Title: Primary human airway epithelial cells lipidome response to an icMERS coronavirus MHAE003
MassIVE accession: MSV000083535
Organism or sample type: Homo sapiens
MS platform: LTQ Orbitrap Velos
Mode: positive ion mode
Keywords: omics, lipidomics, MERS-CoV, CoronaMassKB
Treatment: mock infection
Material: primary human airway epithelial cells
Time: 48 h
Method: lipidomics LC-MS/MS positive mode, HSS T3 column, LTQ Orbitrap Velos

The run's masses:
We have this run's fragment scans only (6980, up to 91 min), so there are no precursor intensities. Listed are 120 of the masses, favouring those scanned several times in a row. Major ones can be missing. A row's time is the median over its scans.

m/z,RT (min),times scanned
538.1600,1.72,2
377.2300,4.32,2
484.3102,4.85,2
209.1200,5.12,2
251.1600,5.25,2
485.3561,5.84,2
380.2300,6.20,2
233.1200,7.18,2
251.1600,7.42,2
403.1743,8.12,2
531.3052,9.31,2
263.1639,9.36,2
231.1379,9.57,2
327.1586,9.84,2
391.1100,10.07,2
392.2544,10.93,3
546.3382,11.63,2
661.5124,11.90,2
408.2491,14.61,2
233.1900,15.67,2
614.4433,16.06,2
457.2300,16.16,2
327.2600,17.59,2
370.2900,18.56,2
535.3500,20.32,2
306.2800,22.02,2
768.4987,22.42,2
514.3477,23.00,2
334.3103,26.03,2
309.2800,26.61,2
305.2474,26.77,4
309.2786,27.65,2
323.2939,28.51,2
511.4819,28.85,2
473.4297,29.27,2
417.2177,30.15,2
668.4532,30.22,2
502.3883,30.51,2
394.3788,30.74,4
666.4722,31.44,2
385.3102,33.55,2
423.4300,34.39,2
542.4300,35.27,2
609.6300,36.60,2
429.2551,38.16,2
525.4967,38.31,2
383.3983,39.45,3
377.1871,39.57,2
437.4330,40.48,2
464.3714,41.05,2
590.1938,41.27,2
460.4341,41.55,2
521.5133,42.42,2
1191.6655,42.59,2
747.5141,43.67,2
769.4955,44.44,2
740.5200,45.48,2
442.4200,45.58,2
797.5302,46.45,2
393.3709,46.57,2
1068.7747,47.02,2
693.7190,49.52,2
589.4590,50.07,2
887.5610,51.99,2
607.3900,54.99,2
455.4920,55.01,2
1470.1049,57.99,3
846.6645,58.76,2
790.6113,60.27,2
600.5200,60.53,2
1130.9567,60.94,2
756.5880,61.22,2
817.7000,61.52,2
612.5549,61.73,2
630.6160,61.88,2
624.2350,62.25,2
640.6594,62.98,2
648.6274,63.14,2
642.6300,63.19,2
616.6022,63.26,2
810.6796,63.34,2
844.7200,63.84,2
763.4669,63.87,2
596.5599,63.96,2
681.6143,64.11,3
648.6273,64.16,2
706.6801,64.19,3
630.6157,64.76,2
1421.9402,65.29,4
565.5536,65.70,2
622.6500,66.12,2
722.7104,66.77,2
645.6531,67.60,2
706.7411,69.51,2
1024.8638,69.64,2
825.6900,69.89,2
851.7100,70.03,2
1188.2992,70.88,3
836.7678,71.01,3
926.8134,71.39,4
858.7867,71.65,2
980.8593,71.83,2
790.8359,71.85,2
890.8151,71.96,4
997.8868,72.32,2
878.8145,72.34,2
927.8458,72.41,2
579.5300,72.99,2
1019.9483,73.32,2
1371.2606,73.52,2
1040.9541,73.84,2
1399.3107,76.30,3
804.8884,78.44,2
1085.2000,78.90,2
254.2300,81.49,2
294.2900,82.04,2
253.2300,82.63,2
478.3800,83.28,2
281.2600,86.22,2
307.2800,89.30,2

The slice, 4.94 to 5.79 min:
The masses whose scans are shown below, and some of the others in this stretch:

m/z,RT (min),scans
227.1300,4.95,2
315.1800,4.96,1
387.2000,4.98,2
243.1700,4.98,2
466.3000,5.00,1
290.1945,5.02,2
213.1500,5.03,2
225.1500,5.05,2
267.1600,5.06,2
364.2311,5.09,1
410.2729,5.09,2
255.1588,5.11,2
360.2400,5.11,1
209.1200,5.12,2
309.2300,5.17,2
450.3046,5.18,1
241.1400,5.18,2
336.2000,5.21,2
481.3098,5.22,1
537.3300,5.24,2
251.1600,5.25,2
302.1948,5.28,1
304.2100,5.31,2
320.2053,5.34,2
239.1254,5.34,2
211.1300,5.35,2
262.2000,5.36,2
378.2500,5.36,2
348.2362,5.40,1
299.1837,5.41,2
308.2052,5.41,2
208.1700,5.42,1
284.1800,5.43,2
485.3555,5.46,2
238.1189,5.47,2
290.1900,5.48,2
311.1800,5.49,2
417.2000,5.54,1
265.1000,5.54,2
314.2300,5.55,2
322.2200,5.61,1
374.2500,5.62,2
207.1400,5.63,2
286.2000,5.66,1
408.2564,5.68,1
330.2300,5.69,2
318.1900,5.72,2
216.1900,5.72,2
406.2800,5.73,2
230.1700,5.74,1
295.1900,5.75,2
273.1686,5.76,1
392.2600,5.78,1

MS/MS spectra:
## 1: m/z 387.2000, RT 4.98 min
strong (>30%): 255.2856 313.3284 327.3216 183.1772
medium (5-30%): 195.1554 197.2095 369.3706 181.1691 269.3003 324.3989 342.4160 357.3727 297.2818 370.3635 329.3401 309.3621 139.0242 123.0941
Tentative composition C17H32NaO8+. A better scan would help confirm this. Much of the strong signal is not assigned to this ion.

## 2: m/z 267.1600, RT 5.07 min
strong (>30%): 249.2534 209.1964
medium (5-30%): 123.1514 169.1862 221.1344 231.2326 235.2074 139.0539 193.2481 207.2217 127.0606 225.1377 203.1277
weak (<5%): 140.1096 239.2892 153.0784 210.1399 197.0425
The ion is C15H23O4+. A better scan would help confirm this. Much of the strong signal is not assigned to this ion.

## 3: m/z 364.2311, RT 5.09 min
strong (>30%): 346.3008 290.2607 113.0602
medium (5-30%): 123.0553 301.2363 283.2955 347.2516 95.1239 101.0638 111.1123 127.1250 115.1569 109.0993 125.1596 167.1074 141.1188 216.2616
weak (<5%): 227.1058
The ion is C17H34NO7+. A better scan would help confirm this. Much of the strong signal is not assigned to this ion.

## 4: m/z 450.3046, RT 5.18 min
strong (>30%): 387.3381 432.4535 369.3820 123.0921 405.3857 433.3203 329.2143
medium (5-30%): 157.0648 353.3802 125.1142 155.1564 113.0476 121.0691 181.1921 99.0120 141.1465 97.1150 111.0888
By mass alone: 123.0921 C7H11N2+.

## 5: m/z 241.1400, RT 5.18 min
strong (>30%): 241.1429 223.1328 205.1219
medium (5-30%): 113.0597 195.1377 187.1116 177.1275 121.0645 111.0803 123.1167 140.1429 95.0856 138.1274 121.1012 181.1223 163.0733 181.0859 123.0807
Likely formula C13H20O4 ([M+H]+, ion C13H21O4+). (p = 0.75).
Peak formulas, by exact mass:
  m/z 95.0856 C7H11+ loss of C6H10O4
  m/z 111.0803 C7H11O+ loss of C6H10O3
  m/z 113.0597 C6H9O2+ loss of C7H12O2
  m/z 121.0645 C8H9O+ loss of C5H12O3
  m/z 121.1012 C9H13+ loss of C4H8O4
  m/z 123.0807 C8H11O+ loss of C5H10O3
  m/z 123.1167 C9H15+ loss of C4H6O4
  m/z 177.1275 C12H17O+ loss of CH2O2 + H2O
  m/z 181.0859 C10H13O3+ loss of C3H8O
  m/z 181.1223 C11H17O2+ loss of C2H4O2
  m/z 187.1116 C13H15O+ loss of 3 H2O
  m/z 195.1377 C12H19O2+ loss of CH2O2
  m/z 205.1219 C13H17O2+ loss of 2 H2O
  m/z 223.1328 C13H19O3+ loss of H2O
  m/z 241.1429 C13H21O4+ precursor

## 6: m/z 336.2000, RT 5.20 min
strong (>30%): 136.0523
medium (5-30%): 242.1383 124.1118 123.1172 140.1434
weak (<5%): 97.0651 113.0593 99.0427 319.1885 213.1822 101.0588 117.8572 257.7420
Tentative composition C15H30NO7+. This spectrum alone may not be enough to confirm it. (p = 0.71).
Peak formulas, by exact mass:
  m/z 97.0651 C6H9O+
  m/z 113.0593 C6H9O2+
  m/z 123.1172 C9H15+
  m/z 136.0523 C8H8O2+•
  m/z 242.1383 C12H20NO4+

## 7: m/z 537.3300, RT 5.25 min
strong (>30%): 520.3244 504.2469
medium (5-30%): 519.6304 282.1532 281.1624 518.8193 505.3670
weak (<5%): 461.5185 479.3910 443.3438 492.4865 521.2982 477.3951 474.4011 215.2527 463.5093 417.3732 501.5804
Reads as siloxane background ion. A better scan would help confirm this. (p = 0.93)

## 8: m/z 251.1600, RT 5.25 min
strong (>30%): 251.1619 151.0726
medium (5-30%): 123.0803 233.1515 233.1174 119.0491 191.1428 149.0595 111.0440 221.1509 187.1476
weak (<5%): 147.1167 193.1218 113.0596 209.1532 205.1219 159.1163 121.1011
Tentative composition C10H23N2O5+. This spectrum alone may not be enough to confirm it. (p = 0.67).
Peak formulas, by exact mass:
  m/z 111.0440 C6H7O2+
  m/z 113.0596 C6H9O2+
  m/z 119.0491 C8H7O+
  m/z 123.0803 C8H11O+
  m/z 151.0726 C4H11N2O4+ loss of C6H12O
  m/z 221.1509 C9H21N2O4+ loss of CH2O
  m/z 251.1619 C10H23N2O5+ precursor

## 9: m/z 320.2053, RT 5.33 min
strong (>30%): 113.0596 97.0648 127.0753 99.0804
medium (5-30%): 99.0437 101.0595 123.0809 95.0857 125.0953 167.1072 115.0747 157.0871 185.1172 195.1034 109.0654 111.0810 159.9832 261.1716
Likely formula C15H26O6 ([M+NH4]+, ion C15H30NO6+). (p = 0.94).
Peak formulas, by exact mass:
  m/z 95.0857 C7H11+
  m/z 97.0648 C6H9O+
  m/z 99.0437 C5H7O2+
  m/z 99.0804 C6H11O+
  m/z 101.0595 C5H9O2+
  m/z 109.0654 C7H9O+
  m/z 111.0810 C7H11O+
  m/z 113.0596 C6H9O2+
  m/z 115.0747 C6H11O2+
  m/z 123.0809 C8H11O+
  m/z 125.0953 C8H13O+ loss of C7H17NO5
  m/z 127.0753 C7H11O2+ loss of C8H19NO4
  m/z 157.0871 C8H13O3+ loss of C7H17NO3
  m/z 167.1072 C10H15O2+
  m/z 185.1172 C10H17O3+ loss of C5H13NO3
  m/z 261.1716 C13H25O5+ loss of C2H5NO
Chance of each structure for C15H26O6 [M+NH4]+:
  CC1(C)OCC(C2OC(C)(C)OC2C2COC(C)(C)O2)O1 (12%)
  none of these (88%)

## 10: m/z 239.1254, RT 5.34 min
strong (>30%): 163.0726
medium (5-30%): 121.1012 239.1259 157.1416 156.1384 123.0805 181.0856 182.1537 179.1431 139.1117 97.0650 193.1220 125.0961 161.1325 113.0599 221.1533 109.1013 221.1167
By mass alone: 109.1013 C8H13+.

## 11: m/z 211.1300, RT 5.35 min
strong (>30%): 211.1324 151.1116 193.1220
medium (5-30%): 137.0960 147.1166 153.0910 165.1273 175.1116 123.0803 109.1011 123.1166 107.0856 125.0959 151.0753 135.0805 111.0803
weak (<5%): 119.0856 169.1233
The ion is C12H19O3+. (p = 0.92).
Peak formulas, by exact mass:
  m/z 107.0856 C8H11+ loss of C4H8O3
  m/z 109.1011 C8H13+ loss of C4H6O3
  m/z 111.0803 C7H11O+ loss of C5H8O2
  m/z 119.0856 C9H11+ loss of C3H8O3
  m/z 123.0803 C8H11O+ loss of C4H8O2
  m/z 123.1166 C9H15+ loss of C3H4O3
  m/z 125.0959 C8H13O+ loss of C4H6O2
  m/z 135.0805 C9H11O+ loss of C3H8O2
  m/z 137.0960 C9H13O+ loss of C3H6O2
  m/z 147.1166 C11H15+ loss of CH2O2 + H2O
  m/z 151.0753 C9H11O2+ loss of C3H8O
  m/z 151.1116 C10H15O+ loss of C2H4O2
  m/z 153.0910 C9H13O2+ loss of C3H6O
  m/z 165.1273 C11H17O+ loss of CH2O2
  m/z 169.1233 C10H17O2+ loss of C2H2O
  m/z 175.1116 C12H15O+ loss of 2 H2O
  m/z 193.1220 C12H17O2+ loss of H2O
  m/z 211.1324 C12H19O3+ precursor

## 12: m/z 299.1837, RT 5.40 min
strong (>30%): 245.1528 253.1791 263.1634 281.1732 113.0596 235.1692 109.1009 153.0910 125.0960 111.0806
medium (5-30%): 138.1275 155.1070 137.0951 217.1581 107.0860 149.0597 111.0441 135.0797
Tentative composition C16H27O5+. (p = 0.78).
Peak formulas, by exact mass:
  m/z 107.0860 C8H11+ loss of C8H16O5
  m/z 109.1009 C8H13+ loss of C8H14O5
  m/z 111.0441 C6H7O2+ loss of C10H20O3
  m/z 111.0806 C7H11O+ loss of C9H16O4
  m/z 113.0596 C6H9O2+ loss of C10H18O3
  m/z 125.0960 C8H13O+ loss of C8H14O4
  m/z 135.0797 C9H11O+ loss of C7H16O4
  m/z 137.0951 C9H13O+ loss of C7H14O4
  m/z 149.0597 C9H9O2+
  m/z 153.0910 C9H13O2+ loss of C7H14O3
  m/z 155.1070 C9H15O2+ loss of C7H12O3
  m/z 217.1581 C15H21O+
  m/z 235.1692 C15H23O2+ loss of CH2O2 + H2O
  m/z 245.1528 C16H21O2+ loss of 3 H2O
  m/z 253.1791 C15H25O3+ loss of CH2O2
  m/z 263.1634 C16H23O3+ loss of 2 H2O
  m/z 281.1732 C16H25O4+ loss of H2O

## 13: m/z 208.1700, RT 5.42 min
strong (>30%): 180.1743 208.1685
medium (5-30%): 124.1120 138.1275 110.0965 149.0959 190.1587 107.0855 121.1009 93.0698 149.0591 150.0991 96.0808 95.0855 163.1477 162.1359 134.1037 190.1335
Tentative composition C13H22NO+. (p = 0.81).
Peak formulas, by exact mass:
  m/z 93.0698 C7H9+ loss of C6H13NO
  m/z 95.0855 C7H11+ loss of C6H11NO
  m/z 96.0808 C6H10N+ loss of C7H12O
  m/z 107.0855 C8H11+ loss of C5H11NO
  m/z 110.0965 C7H12N+ loss of C6H10O
  m/z 121.1009 C9H13+ loss of C4H9NO
  m/z 124.1120 C8H14N+ loss of C5H8O
  m/z 138.1275 C9H16N+ loss of C4H6O
  m/z 149.0959 C10H13O+ loss of C3H9N
  m/z 163.1477 C12H19+ loss of CH3NO
  m/z 180.1743 C12H22N+ loss of CO
  m/z 190.1587 C13H20N+ loss of H2O
  m/z 208.1685 C13H22NO+ precursor

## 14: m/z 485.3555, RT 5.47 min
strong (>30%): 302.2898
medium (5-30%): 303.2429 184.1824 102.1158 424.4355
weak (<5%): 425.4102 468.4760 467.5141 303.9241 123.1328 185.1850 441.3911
The ion is C26H49N2O6+. A better scan would help confirm this.

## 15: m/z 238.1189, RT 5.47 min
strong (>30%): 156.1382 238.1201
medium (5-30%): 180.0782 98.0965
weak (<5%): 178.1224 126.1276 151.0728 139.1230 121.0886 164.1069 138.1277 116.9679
Tentative formulas, best first: C9H21NO4P+, score 0.17. By mass alone: 98.0965 C6H12N+.

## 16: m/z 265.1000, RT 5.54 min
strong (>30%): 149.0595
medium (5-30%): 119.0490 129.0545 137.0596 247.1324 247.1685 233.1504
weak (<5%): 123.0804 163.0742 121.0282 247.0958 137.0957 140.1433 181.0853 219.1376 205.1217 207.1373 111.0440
Tentative composition C13H17N2O2S+. (p = 0.61).
Peak formulas, by exact mass:
  m/z 119.0490 C8H7O+ loss of C5H10N2OS
  m/z 121.0282 C7H5O2+ loss of C6H12N2S
  m/z 123.0804 C8H11O+ loss of C5H6N2OS
  m/z 137.0596 C8H9O2+ loss of C5H8N2S
  m/z 149.0595 C9H9O2+ loss of C4H8N2S
  m/z 163.0742 C10H11O2+ loss of C3H6N2S

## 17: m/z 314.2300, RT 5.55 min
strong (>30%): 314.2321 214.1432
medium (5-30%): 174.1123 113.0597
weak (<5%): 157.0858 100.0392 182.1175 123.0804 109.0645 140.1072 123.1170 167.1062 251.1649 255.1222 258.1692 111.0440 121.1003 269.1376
Tentative formulas, best first: C17H32NO4+, score 0.39. By mass alone: 100.0392 C4H6NO2+.

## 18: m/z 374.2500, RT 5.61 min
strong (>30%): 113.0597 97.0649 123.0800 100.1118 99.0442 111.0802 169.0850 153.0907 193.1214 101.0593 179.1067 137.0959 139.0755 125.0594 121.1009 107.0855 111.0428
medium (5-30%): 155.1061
Tentative formulas, best first: C19H36NO6+, score 0.37. By mass alone: 121.1009 C9H13+, 107.0855 C8H11+, 100.1118 C6H14N+.

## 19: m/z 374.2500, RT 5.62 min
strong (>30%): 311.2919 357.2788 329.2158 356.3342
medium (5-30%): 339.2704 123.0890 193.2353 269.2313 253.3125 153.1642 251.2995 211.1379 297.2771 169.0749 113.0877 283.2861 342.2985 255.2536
By mass alone: 153.1642 C11H21+.

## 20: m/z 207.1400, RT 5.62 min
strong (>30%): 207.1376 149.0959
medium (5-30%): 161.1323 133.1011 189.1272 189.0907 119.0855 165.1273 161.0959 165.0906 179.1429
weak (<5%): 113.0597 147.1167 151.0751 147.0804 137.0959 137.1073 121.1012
The ion is C13H19O2+. (p = 0.92).
Peak formulas, by exact mass:
  m/z 113.0597 C6H9O2+ loss of C7H10
  m/z 119.0855 C9H11+ loss of C4H8O2
  m/z 121.1012 C9H13+ loss of C4H6O2
  m/z 133.1011 C10H13+ loss of C3H6O2
  m/z 137.0959 C9H13O+ loss of C4H6O
  m/z 147.0804 C10H11O+ loss of C3H8O
  m/z 147.1167 C11H15+ loss of C2H4O2
  m/z 149.0959 C10H13O+ loss of C3H6O
  m/z 151.0751 C9H11O2+ loss of C4H8
  m/z 161.0959 C11H13O+ loss of C2H6O
  m/z 161.1323 C12H17+ loss of CH2O2
  m/z 165.0906 C10H13O2+ loss of C3H6
  m/z 165.1273 C11H17O+ loss of C2H2O
  m/z 179.1429 C12H19O+ loss of CO
  m/z 189.1272 C13H17O+ loss of H2O
  m/z 207.1376 C13H19O2+ precursor

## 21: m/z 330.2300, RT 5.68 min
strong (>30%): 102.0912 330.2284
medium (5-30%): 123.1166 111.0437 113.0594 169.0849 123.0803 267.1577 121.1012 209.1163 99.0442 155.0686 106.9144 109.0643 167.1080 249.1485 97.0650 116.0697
Tentative formulas, best first: C16H33N3O2P+, score 0.13. By mass alone: 123.1166 C9H15+, 121.1012 C9H13+, 116.0697 C5H10NO2+.

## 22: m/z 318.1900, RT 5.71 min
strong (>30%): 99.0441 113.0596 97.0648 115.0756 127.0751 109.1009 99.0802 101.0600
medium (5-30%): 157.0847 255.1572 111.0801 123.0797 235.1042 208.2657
Tentative formulas, best first: C15H28NO6+, score 0.79. Top candidate: [M+H]+ of C15H27NO6. Under C15H28NO6+: assigned ions: 255.1572 C14H23O4+, 157.0847 C8H13O3+, 127.0751 C7H11O2+, 123.0797 C8H11O+, 115.0756 C6H11O2+, 113.0596 C6H9O2+, 111.0801 C7H11O+, 109.1009 C8H13+, 101.0600 C5H9O2+, 99.0802 C6H11O+, 99.0441 C5H7O2+, 97.0648 C6H9O+.

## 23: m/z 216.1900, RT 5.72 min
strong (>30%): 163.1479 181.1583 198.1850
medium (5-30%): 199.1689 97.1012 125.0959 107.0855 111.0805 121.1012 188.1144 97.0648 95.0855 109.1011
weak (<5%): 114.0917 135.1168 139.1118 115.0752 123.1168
Unassigned.

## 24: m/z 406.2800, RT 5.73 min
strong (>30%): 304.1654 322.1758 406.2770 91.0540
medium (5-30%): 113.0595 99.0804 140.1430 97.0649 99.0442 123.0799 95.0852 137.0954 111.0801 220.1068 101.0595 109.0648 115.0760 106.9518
By mass alone: 140.1430 C9H18N+, 115.0760 C6H11O2+, 95.0852 C7H11+, 91.0540 C7H7+. Often a marker: 91.0540 (benzyl or tropylium); isomers are possible.

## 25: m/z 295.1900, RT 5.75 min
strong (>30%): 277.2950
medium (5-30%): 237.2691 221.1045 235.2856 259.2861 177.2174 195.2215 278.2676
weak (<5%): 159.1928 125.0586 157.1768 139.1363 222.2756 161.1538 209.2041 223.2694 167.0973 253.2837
The ion is C17H27O4+. A better scan would help confirm this. Much of the strong signal is not assigned to this ion.

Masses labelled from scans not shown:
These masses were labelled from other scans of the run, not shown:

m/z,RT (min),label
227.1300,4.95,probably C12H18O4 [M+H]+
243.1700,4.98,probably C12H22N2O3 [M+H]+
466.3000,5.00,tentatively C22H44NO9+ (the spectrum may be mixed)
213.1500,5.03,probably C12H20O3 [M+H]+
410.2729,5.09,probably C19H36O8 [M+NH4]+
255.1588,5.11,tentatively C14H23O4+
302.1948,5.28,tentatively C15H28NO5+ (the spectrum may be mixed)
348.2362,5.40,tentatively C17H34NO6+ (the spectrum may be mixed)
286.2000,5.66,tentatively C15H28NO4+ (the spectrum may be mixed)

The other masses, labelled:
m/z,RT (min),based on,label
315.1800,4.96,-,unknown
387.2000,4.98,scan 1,tentatively C17H32NaO8+ (the spectrum may be mixed)
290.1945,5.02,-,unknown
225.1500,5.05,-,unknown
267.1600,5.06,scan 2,probably C15H23O4+ (the spectrum may be mixed)
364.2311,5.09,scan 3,probably C17H34NO7+ (the spectrum may be mixed)
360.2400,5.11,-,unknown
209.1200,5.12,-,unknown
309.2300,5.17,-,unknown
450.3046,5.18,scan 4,unknown
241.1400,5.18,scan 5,probably C13H20O4 [M+H]+
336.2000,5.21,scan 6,tentatively C15H30NO7+
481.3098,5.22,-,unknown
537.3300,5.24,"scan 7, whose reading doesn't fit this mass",unknown
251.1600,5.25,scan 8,tentatively C10H23N2O5+
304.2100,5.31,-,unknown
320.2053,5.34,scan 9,probably C15H26O6 [M+NH4]+
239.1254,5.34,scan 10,unknown
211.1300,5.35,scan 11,C12H19O3+
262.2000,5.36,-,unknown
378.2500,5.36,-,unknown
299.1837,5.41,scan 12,tentatively C16H27O5+
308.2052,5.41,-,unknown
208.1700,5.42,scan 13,tentatively C13H22NO+
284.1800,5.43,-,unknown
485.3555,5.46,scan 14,probably C26H49N2O6+
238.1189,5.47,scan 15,unknown
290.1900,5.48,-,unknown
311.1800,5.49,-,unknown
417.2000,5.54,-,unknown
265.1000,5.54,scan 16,tentatively C13H17N2O2S+
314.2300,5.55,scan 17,unknown
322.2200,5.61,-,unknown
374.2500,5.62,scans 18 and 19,unknown
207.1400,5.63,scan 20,C13H19O2+
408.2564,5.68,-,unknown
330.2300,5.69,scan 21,unknown
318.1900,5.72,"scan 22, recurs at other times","unknown (perhaps background, or a peak's tail)"
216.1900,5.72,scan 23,unknown
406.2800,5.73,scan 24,unknown
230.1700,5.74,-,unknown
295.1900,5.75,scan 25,probably C17H27O4+ (the spectrum may be mixed)
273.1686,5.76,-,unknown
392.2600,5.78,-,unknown